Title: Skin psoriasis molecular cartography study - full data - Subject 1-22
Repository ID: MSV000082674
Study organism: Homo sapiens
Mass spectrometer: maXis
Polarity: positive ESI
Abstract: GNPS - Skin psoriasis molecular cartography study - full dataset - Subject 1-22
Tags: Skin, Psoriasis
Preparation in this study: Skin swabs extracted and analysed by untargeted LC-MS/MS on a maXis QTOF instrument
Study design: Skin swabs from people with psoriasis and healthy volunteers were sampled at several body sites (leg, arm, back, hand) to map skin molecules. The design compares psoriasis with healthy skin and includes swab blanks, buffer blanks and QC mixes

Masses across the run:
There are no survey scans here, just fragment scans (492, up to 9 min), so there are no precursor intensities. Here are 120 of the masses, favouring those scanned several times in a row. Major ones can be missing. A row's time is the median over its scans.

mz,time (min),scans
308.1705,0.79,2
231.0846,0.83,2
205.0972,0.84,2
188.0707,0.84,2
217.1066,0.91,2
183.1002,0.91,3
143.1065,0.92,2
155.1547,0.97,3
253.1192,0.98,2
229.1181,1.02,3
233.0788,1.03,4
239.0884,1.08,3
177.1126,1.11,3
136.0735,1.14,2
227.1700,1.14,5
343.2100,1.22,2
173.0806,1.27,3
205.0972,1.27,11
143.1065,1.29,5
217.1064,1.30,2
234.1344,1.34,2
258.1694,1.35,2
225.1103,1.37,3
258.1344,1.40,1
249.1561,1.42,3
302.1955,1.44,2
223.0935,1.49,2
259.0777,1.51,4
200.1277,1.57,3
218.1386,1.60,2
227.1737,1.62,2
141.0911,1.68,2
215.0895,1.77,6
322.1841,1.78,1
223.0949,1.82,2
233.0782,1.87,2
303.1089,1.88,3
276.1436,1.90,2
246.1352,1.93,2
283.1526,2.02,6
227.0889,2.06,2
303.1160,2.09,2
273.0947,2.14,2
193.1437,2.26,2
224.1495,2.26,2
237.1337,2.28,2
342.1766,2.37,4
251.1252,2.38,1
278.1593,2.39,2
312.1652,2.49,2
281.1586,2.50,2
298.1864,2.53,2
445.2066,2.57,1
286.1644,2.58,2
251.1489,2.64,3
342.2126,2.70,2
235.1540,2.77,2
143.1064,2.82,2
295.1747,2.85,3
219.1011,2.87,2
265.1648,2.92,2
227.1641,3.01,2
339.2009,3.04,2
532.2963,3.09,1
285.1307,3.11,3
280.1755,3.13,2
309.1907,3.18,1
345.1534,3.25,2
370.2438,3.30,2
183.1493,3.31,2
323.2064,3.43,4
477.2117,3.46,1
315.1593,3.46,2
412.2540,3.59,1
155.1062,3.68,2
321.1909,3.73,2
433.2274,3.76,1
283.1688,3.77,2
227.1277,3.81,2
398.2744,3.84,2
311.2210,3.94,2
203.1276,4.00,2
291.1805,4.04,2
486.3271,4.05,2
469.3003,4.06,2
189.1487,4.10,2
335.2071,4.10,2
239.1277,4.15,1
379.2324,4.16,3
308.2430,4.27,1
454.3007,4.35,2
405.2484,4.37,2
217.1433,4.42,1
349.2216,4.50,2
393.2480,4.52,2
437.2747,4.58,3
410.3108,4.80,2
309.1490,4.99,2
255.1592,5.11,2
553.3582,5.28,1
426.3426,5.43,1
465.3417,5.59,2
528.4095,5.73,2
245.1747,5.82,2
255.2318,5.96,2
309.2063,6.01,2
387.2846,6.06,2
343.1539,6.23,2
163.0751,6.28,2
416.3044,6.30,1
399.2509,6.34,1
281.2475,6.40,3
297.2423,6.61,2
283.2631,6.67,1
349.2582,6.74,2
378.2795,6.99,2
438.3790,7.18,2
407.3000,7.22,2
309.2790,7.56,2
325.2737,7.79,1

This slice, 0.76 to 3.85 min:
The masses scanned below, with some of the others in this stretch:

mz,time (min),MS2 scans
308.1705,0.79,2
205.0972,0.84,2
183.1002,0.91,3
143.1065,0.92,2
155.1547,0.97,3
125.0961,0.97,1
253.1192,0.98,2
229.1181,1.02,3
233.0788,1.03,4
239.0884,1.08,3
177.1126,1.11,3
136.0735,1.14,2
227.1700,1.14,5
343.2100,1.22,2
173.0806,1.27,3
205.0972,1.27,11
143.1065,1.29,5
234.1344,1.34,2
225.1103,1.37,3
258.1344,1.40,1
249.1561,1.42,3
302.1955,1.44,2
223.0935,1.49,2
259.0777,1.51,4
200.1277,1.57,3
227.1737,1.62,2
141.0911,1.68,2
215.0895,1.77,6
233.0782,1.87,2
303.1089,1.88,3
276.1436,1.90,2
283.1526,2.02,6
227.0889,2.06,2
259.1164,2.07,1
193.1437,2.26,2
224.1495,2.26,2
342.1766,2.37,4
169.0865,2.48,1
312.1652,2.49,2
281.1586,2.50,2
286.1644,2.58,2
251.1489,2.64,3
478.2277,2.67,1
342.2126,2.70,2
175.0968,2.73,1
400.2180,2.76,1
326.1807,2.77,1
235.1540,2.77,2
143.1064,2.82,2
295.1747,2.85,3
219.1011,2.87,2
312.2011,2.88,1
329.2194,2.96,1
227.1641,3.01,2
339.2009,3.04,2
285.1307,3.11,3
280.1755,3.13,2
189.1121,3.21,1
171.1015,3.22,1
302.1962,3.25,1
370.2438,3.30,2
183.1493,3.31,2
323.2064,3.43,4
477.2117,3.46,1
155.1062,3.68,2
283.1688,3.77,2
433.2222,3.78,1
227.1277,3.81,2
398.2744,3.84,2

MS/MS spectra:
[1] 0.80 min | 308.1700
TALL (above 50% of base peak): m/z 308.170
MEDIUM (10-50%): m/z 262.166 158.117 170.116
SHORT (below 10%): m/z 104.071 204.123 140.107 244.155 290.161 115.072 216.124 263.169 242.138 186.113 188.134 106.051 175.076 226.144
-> Ion C13H26NO7+, likely [M+H]+ of C13H25NO7; structure open. Estimated probability 0.95.
Assigned peaks:
308.170 C13H26NO7+ (precursor)
290.161 C13H24NO6+ (H2O lost)
262.166 C12H24NO5+ (CH2O2 lost)
244.155 C12H22NO4+ (CH2O2 + H2O lost)
242.138 C12H20NO4+
226.144 C12H20NO3+
216.124 C10H18NO4+ (C3H8O3 lost)
204.123 C9H18NO4+ (C4H8O3 lost)
186.113 C9H16NO3+ (C4H10O4 lost)
175.076 C11H11O2+
158.117 C8H16NO2+ (C5H10O5 lost)
140.107 C8H14NO+ (C5H12O6 lost)
104.071 C4H10NO2+
Structure candidates for C13H25NO7 [M+H]+, most likely first:
22% O=C(O)CCCCCCC(NCC(O)C(O)CO)C(=O)O (in silico)
78% not listed

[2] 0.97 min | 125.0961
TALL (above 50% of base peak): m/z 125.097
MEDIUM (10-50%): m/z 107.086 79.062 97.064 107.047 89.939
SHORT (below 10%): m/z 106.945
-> Ion C8H13O+, likely [M+H]+ of C8H12O; structure open. Estimated probability 0.96.
Assigned peaks:
125.097 C8H13O+ (precursor)
107.086 C8H11+ (H2O lost)
97.064 C6H9O+ (C2H4 lost)
Structure candidates for C8H12O [M+H]+, most likely first:
21% 2-butylfuran, CCCCc1ccco1
3% 3-methylcyclohept-3-en-1-one, CC1=CCCCC(=O)C1
76% not listed

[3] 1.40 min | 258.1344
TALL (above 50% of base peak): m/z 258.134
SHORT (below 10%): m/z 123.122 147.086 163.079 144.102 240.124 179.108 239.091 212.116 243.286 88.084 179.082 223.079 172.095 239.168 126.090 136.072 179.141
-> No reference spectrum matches. No formula scored well. Losses from the precursor: H2O to 240.124.

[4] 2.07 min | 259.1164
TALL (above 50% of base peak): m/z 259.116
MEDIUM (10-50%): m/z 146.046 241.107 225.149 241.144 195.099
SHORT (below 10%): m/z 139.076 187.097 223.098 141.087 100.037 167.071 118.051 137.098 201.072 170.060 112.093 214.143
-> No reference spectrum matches. No formula scored well. Losses from the precursor: H2O to 241.107, CH2O2 + H2O to 195.099.

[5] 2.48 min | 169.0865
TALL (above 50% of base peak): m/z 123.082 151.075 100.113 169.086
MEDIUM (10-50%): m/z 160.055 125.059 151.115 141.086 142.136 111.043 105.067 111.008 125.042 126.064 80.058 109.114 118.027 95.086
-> Ion C9H13O3+, likely [M+H]+ of C9H12O3; structure open.

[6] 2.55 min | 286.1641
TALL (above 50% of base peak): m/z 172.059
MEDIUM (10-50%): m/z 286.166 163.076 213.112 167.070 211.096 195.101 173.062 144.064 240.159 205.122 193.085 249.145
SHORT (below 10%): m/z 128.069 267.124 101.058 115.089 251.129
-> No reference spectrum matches. No formula scored well. Losses from the precursor: CH2O2 to 240.159, C3H9NO2 to 195.101.

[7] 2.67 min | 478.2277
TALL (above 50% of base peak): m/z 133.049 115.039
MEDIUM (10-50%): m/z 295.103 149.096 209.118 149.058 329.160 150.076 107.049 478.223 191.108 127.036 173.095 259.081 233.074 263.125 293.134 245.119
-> The ion is C21H36NO11+. Estimated probability 1.00.
Assigned peaks:
478.223 C21H36NO11+ (precursor)
329.160 C16H25O7+ (C5H11NO4 lost)
295.103 C11H19O9+ (C10H17NO2 lost)
259.081 C11H15O7+
245.119 C18H15N+•
209.118 C12H17O3+
173.095 C12H13O+
150.076 C5H12NO4+
149.096 C10H13O+
133.049 C5H9O4+
115.039 C5H7O3+
107.049 C7H7O+

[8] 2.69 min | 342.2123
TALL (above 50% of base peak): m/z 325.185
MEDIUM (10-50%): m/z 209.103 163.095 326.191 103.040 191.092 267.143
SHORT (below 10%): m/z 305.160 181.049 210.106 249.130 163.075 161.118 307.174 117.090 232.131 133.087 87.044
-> Tentative composition C14H32NO8+. This spectrum alone may not be enough to confirm it. Estimated probability 0.57.
Assigned peaks:
325.185 C14H29O8+ (NH3 lost)
307.174 C14H27O7+ (H2O + NH3 lost)
267.143 C11H23O7+ (C3H9NO lost)
209.103 C8H17O6+ (C6H15NO2 lost)
181.049 C9H9O4+
163.075 C10H11O2+
161.118 C8H17O3+ (C6H15NO5 lost)
117.090 C6H13O2+
103.040 C4H7O3+

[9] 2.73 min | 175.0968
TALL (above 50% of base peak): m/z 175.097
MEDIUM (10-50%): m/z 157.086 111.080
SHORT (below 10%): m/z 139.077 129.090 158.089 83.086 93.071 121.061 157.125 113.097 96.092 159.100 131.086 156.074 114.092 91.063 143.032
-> [M+H]+ of C8H14O4; best candidate, uncertain: Suberic acid, O=C(O)CCCCCCC(=O)O. This scan alone may not settle the call. Estimated probability 0.56.
Assigned peaks:
175.097 C8H15O4+ (precursor)
157.086 C8H13O3+ (H2O lost)
129.090 C7H13O2+ (CH2O2 lost)
113.097 C7H13O+ (CH2O3 lost)
111.080 C7H11O+ (CH2O2 + H2O lost)
93.071 C7H9+
83.086 C6H11+ (C2H4O4 lost)
Structure candidates for C8H14O4 [M+H]+, most likely first:
56% Suberic acid, O=C(O)CCCCCCC(=O)O
44% not listed

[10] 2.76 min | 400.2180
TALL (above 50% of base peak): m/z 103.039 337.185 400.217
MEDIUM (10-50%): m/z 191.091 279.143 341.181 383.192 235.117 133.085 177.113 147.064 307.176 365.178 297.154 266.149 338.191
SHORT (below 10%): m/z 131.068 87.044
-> Tentative composition C16H34NO10+. Estimated probability 0.75.
Assigned peaks:
400.217 C16H34NO10+ (precursor)
383.192 C16H31O10+ (NH3 lost)
365.178 C16H29O9+ (H2O + NH3 lost)
341.181 C14H29O9+ (C2H5NO lost)
337.185 C15H29O8+ (CH5NO2 lost)
307.176 C14H27O7+ (C2H7NO3 lost)
297.154 C12H25O8+ (C4H9NO2 lost)
279.143 C12H23O7+ (C4H11NO3 lost)
266.149 C15H22O4+•
235.117 C10H19O6+ (C6H15NO4 lost)
191.091 C8H15O5+
177.113 C8H17O4+
147.064 C6H11O4+
133.085 C6H13O3+
103.039 C4H7O3+
87.044 C4H7O2+

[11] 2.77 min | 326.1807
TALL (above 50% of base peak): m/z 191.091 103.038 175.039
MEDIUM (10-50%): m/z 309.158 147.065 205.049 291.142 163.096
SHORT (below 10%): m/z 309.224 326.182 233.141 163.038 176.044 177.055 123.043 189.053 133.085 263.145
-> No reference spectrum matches. No formula scored well. Losses from the precursor: H2O + NH3 to 291.142. By mass alone: 103.038 C4H7O3+.

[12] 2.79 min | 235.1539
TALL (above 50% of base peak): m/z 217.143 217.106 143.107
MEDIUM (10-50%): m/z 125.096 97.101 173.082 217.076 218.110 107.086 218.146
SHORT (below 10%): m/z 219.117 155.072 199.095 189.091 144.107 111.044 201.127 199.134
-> Tentatively the lipid MG 8:0;O (C11H22O5, [M+H]+). Estimated probability 0.77.
Assigned peaks:
217.143 C11H21O4+ (H2O lost)
173.082 C8H13O4+
143.107 C8H15O2+ (C3H8O3 lost)
125.096 C8H13O+
111.044 C6H7O2+
107.086 C8H11+
97.101 C7H13+ (C4H10O5 lost)

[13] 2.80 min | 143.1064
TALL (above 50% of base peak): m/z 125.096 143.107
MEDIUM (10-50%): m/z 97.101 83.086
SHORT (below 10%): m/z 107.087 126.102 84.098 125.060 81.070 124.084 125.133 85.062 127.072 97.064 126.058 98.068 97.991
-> The ion is C8H15O2+. Possibly formed in the source. Estimated probability 1.00.
Assigned peaks:
143.107 C8H15O2+ (precursor)
125.096 C8H13O+ (H2O lost)
107.087 C8H11+ (2 H2O lost)
97.101 C7H13+ (CH2O2 lost)
83.086 C6H11+ (C2H4O2 lost)

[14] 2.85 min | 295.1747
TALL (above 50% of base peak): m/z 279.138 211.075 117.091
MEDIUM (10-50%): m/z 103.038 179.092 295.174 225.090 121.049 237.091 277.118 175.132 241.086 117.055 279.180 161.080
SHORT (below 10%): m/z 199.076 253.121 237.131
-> Ion C13H27O7+, likely [M+H]+ of C13H26O7; structure open.

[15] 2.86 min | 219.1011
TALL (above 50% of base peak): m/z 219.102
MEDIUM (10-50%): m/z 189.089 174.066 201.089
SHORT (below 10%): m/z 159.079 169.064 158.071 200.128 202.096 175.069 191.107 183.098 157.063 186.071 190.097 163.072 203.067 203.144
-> The ion is C13H15O3+. This scan alone may not settle the call.

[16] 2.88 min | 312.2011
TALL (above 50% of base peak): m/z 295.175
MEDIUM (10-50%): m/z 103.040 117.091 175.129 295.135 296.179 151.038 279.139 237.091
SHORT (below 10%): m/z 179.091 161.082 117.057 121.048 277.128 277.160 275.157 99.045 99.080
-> Comes out with scan 14, and the two masses fit one molecule, C13H26O7, as [M+H]+ there and [M+NH4]+ here. So this ion is probably C13H30NO7+.
Assigned peaks:
295.175 C13H27O7+ (NH3 lost)
179.091 C7H15O5+ (C6H15NO2 lost)
117.091 C6H13O2+ (C7H17NO5 lost)
103.040 C4H7O3+
99.080 C6H11O+
99.045 C5H7O2+

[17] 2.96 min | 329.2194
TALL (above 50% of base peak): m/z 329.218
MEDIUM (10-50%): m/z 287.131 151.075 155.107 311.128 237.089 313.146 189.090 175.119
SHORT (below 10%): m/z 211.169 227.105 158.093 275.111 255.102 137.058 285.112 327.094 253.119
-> Tentative composition C15H29N4O4+. This scan alone may not settle the call.

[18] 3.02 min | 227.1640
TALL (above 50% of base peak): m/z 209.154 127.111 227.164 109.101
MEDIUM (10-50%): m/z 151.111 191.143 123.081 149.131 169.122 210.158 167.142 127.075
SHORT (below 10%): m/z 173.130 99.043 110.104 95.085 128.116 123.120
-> The ion is C13H23O3+. Estimated probability 1.00.
Assigned peaks:
227.164 C13H23O3+ (precursor)
209.154 C13H21O2+ (H2O lost)
191.143 C13H19O+ (2 H2O lost)
169.122 C10H17O2+ (C3H6O lost)
167.142 C11H19O+ (C2H4O2 lost)
151.111 C10H15O+ (C3H8O2 lost)
127.111 C8H15O+ (C5H8O2 lost)
127.075 C7H11O2+ (C6H12O lost)
123.081 C8H11O+ (C5H12O2 lost)
109.101 C8H13+ (C5H10O3 lost)
99.043 C5H7O2+ (C8H16O lost)
95.085 C7H11+ (C6H12O3 lost)

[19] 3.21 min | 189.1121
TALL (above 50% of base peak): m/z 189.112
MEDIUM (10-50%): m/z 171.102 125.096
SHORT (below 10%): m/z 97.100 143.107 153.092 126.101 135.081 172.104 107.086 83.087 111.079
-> [M+H]+ of Azelaic acid (C9H16O4); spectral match. O=C(O)CCCCCCCC(=O)O.
Assigned peaks:
189.112 C9H17O4+ (precursor)
171.102 C9H15O3+ (H2O lost)
143.107 C8H15O2+ (CH2O2 lost)
135.081 C9H11O+ (3 H2O lost)
125.096 C8H13O+ (CH2O2 + H2O lost)
107.086 C8H11+
97.100 C7H13+ (C2H4O4 lost)
83.087 C6H11+ (C3H6O4 lost)

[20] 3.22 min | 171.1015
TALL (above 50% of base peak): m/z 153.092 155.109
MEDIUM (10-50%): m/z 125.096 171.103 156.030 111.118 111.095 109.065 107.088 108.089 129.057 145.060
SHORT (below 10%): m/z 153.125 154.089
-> The ion is C9H15O3+. Possibly formed in the source. Estimated probability 0.96.
Assigned peaks:
171.103 C9H15O3+ (precursor)
153.092 C9H13O2+ (H2O lost)
125.096 C8H13O+ (CH2O2 lost)
109.065 C7H9O+ (C2H6O2 lost)

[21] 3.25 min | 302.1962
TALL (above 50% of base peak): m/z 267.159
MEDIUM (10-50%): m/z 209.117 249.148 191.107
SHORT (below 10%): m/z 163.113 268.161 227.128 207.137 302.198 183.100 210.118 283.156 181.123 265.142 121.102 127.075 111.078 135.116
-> Ion C15H28NO5+, likely [M+NH4]+ of C15H24O5; structure open. Estimated probability 0.94.
Assigned peaks:
302.198 C15H28NO5+ (precursor)
267.159 C15H23O4+ (H2O + NH3 lost)
249.148 C15H21O3+ (2 H2O + NH3 lost)
227.128 C12H19O4+ (C3H9NO lost)
209.117 C12H17O3+
207.137 C13H19O2+
191.107 C12H15O2+
181.123 C11H17O2+ (C4H11NO3 lost)
163.113 C11H15O+
135.116 C10H15+ (C5H13NO5 lost)
127.075 C7H11O2+ (C8H17NO3 lost)
121.102 C9H13+ (C6H15NO5 lost)

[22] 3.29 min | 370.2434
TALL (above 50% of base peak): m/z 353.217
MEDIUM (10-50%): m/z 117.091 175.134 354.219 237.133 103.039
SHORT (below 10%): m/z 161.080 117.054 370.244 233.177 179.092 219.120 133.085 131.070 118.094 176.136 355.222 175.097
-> Ion C16H36NO8+, likely [M+NH4]+ of C16H32O8; structure open. Estimated probability 0.96.
Assigned peaks:
370.244 C16H36NO8+ (precursor)
353.217 C16H33O8+ (NH3 lost)
237.133 C10H21O6+ (C6H15NO2 lost)
179.092 C7H15O5+ (C9H21NO3 lost)
175.134 C9H19O3+ (C7H17NO5 lost)
161.080 C7H13O4+
133.085 C6H13O3+
117.091 C6H13O2+
117.054 C5H9O3+
103.039 C4H7O3+

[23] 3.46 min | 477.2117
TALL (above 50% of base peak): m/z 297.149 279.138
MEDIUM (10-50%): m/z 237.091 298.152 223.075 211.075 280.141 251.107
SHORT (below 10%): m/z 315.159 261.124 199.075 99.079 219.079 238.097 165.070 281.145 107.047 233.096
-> Ion C25H33O9+, likely [M+H]+ of C25H32O9; structure open. Estimated probability 0.97.
Assigned peaks:
315.159 C19H23O4+ (C6H10O5 lost)
297.149 C19H21O3+ (C6H12O6 lost)
279.138 C19H19O2+ (C6H14O7 lost)
251.107 C17H15O2+
237.091 C16H13O2+
223.075 C15H11O2+
211.075 C14H11O2+

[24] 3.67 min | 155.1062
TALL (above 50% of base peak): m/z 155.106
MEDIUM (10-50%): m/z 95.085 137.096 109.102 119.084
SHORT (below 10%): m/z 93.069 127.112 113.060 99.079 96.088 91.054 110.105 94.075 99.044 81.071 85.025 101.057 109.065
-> Ion C9H15O2+, likely [M+H]+ of C9H14O2; structure open. Estimated probability 0.91.
Assigned peaks:
155.106 C9H15O2+ (precursor)
137.096 C9H13O+ (H2O lost)
127.112 C8H15O+ (CO lost)
113.060 C6H9O2+ (C3H6 lost)
109.102 C8H13+ (CH2O2 lost)
99.044 C5H7O2+ (C4H8 lost)
95.085 C7H11+ (C2H4O2 lost)
93.069 C7H9+ (C2H6O2 lost)
91.054 C7H7+
81.071 C6H9+ (C3H6O2 lost)
Structure candidates for C9H14O2 [M+H]+, most likely first:
14% 5-pent-1-enyloxolan-2-one, CCCC=CC1CCC(=O)O1
4% 5-(3-methylbut-1-enyl)oxolan-2-one, CC(C)C=CC1CCC(=O)O1
82% not listed

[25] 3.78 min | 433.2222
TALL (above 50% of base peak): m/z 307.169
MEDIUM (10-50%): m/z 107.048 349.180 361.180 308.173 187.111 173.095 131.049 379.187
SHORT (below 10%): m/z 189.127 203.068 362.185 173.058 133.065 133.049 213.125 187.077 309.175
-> Ion C24H33O7+, likely [M+H]+ of C24H32O7; structure open. Estimated probability 0.97.
Assigned peaks:
361.180 C24H25O3+
349.180 C23H25O3+
307.169 C21H23O2+
189.127 C13H17O+
187.111 C13H15O+
173.095 C12H13O+
133.065 C9H9O+
133.049 C5H9O4+
131.049 C9H7O+
107.048 C7H7O+

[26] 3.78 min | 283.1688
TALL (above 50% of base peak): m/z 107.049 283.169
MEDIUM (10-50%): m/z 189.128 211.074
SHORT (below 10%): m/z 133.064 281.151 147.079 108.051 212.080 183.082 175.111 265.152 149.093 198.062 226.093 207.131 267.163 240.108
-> The ion is C19H23O2+. Estimated probability 1.00.
Assigned peaks:
283.169 C19H23O2+ (precursor)
211.074 C14H11O2+ (C5H12 lost)
189.128 C13H17O+ (C6H6O lost)
133.064 C9H9O+ (C10H14O lost)
107.049 C7H7O+ (C12H16O lost)
Structure candidates for C19H24O3 [M+H-H2O]+, most likely first:
10% Centrolobol, Oc1ccc(CCCCC(O)CCc2ccc(O)cc2)cc1
90% not listed

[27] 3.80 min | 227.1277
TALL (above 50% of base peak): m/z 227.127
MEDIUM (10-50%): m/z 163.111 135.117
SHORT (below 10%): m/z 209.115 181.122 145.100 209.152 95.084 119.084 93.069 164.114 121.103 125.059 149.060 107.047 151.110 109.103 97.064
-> Ion C12H19O4+, likely [M+H]+ of C12H18O4; structure open. Estimated probability 0.91.
Assigned peaks:
227.127 C12H19O4+ (precursor)
181.122 C11H17O2+ (CH2O2 lost)
163.111 C11H15O+ (CH2O2 + H2O lost)
151.110 C10H15O+ (C2H4O3 lost)
149.060 C9H9O2+
135.117 C10H15+ (C2H4O4 lost)
125.059 C7H9O2+ (C5H10O2 lost)
97.064 C6H9O+ (C6H10O3 lost)
95.084 C7H11+ (C5H8O4 lost)
93.069 C7H9+ (C5H10O4 lost)

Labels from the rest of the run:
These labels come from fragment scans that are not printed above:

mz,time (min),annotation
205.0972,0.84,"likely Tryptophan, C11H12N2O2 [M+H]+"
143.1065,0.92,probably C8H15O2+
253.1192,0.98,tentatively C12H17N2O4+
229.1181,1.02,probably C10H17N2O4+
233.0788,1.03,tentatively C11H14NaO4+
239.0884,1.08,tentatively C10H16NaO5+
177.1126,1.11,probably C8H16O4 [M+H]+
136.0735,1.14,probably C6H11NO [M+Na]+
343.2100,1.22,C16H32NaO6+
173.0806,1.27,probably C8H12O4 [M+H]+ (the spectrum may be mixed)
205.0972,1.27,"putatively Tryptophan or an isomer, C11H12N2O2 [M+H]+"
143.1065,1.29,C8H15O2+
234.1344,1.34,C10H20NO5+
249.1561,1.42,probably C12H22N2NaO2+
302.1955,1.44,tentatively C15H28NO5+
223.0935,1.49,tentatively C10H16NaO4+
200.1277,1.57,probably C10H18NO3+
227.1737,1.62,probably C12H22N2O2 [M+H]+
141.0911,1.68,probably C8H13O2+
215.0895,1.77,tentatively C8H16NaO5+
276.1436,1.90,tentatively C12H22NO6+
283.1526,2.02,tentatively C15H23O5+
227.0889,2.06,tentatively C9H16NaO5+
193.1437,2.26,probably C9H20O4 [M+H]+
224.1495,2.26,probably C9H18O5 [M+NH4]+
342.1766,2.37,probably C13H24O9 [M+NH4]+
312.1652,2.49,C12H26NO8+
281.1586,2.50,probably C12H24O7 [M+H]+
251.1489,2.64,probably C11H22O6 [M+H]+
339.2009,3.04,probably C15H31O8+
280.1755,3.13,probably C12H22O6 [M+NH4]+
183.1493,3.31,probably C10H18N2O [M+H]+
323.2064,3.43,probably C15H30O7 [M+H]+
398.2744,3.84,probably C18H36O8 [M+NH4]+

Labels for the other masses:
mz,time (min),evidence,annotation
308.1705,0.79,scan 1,probably C13H25NO7 [M+H]+
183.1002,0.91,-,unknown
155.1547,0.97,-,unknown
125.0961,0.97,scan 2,probably C8H12O [M+H]+
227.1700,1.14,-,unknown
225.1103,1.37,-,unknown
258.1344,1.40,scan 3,unknown
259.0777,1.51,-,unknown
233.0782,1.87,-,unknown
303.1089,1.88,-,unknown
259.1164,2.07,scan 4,unknown
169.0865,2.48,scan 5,probably C9H12O3 [M+H]+
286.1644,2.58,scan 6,unknown
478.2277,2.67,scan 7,C21H36NO11+
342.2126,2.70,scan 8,tentatively C14H32NO8+
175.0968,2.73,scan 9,"tentatively Suberic acid, C8H14O4 [M+H]+"
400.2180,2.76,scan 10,tentatively C16H34NO10+
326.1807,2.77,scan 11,unknown
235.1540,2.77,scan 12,"tentatively MG 8:0;O, C11H22O5 [M+H]+"
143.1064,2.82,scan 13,C8H15O2+
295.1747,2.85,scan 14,probably C13H26O7 [M+H]+
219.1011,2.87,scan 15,probably C13H15O3+
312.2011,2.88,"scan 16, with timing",probably [M+NH4]+ of the molecule that gives 295.1747 (C13H26O7)
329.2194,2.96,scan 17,tentatively C15H29N4O4+
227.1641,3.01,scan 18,C13H23O3+
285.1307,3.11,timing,probably [M+Na]+ of the molecule that gives 280.1755 (C12H22O6)
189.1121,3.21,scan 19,"putatively Azelaic acid, C9H16O4 [M+H]+"
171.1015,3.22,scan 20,C9H15O3+
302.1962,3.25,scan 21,probably C15H24O5 [M+NH4]+
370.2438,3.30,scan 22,probably C16H32O8 [M+NH4]+
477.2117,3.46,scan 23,probably C25H32O9 [M+H]+
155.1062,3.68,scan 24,probably C9H14O2 [M+H]+
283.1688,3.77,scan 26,C19H23O2+
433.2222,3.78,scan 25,probably C24H32O7 [M+H]+
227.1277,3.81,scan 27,probably C12H18O4 [M+H]+

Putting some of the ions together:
- At 2.85 min, 2 masses probably come from one molecule, C13H26O7: 295.1747 [M+H]+ and 312.2011 [M+NH4]+.
- At 3.13 min, 2 masses probably come from one molecule, C12H22O6: 280.1755 [M+NH4]+ and 285.1307 [M+Na]+.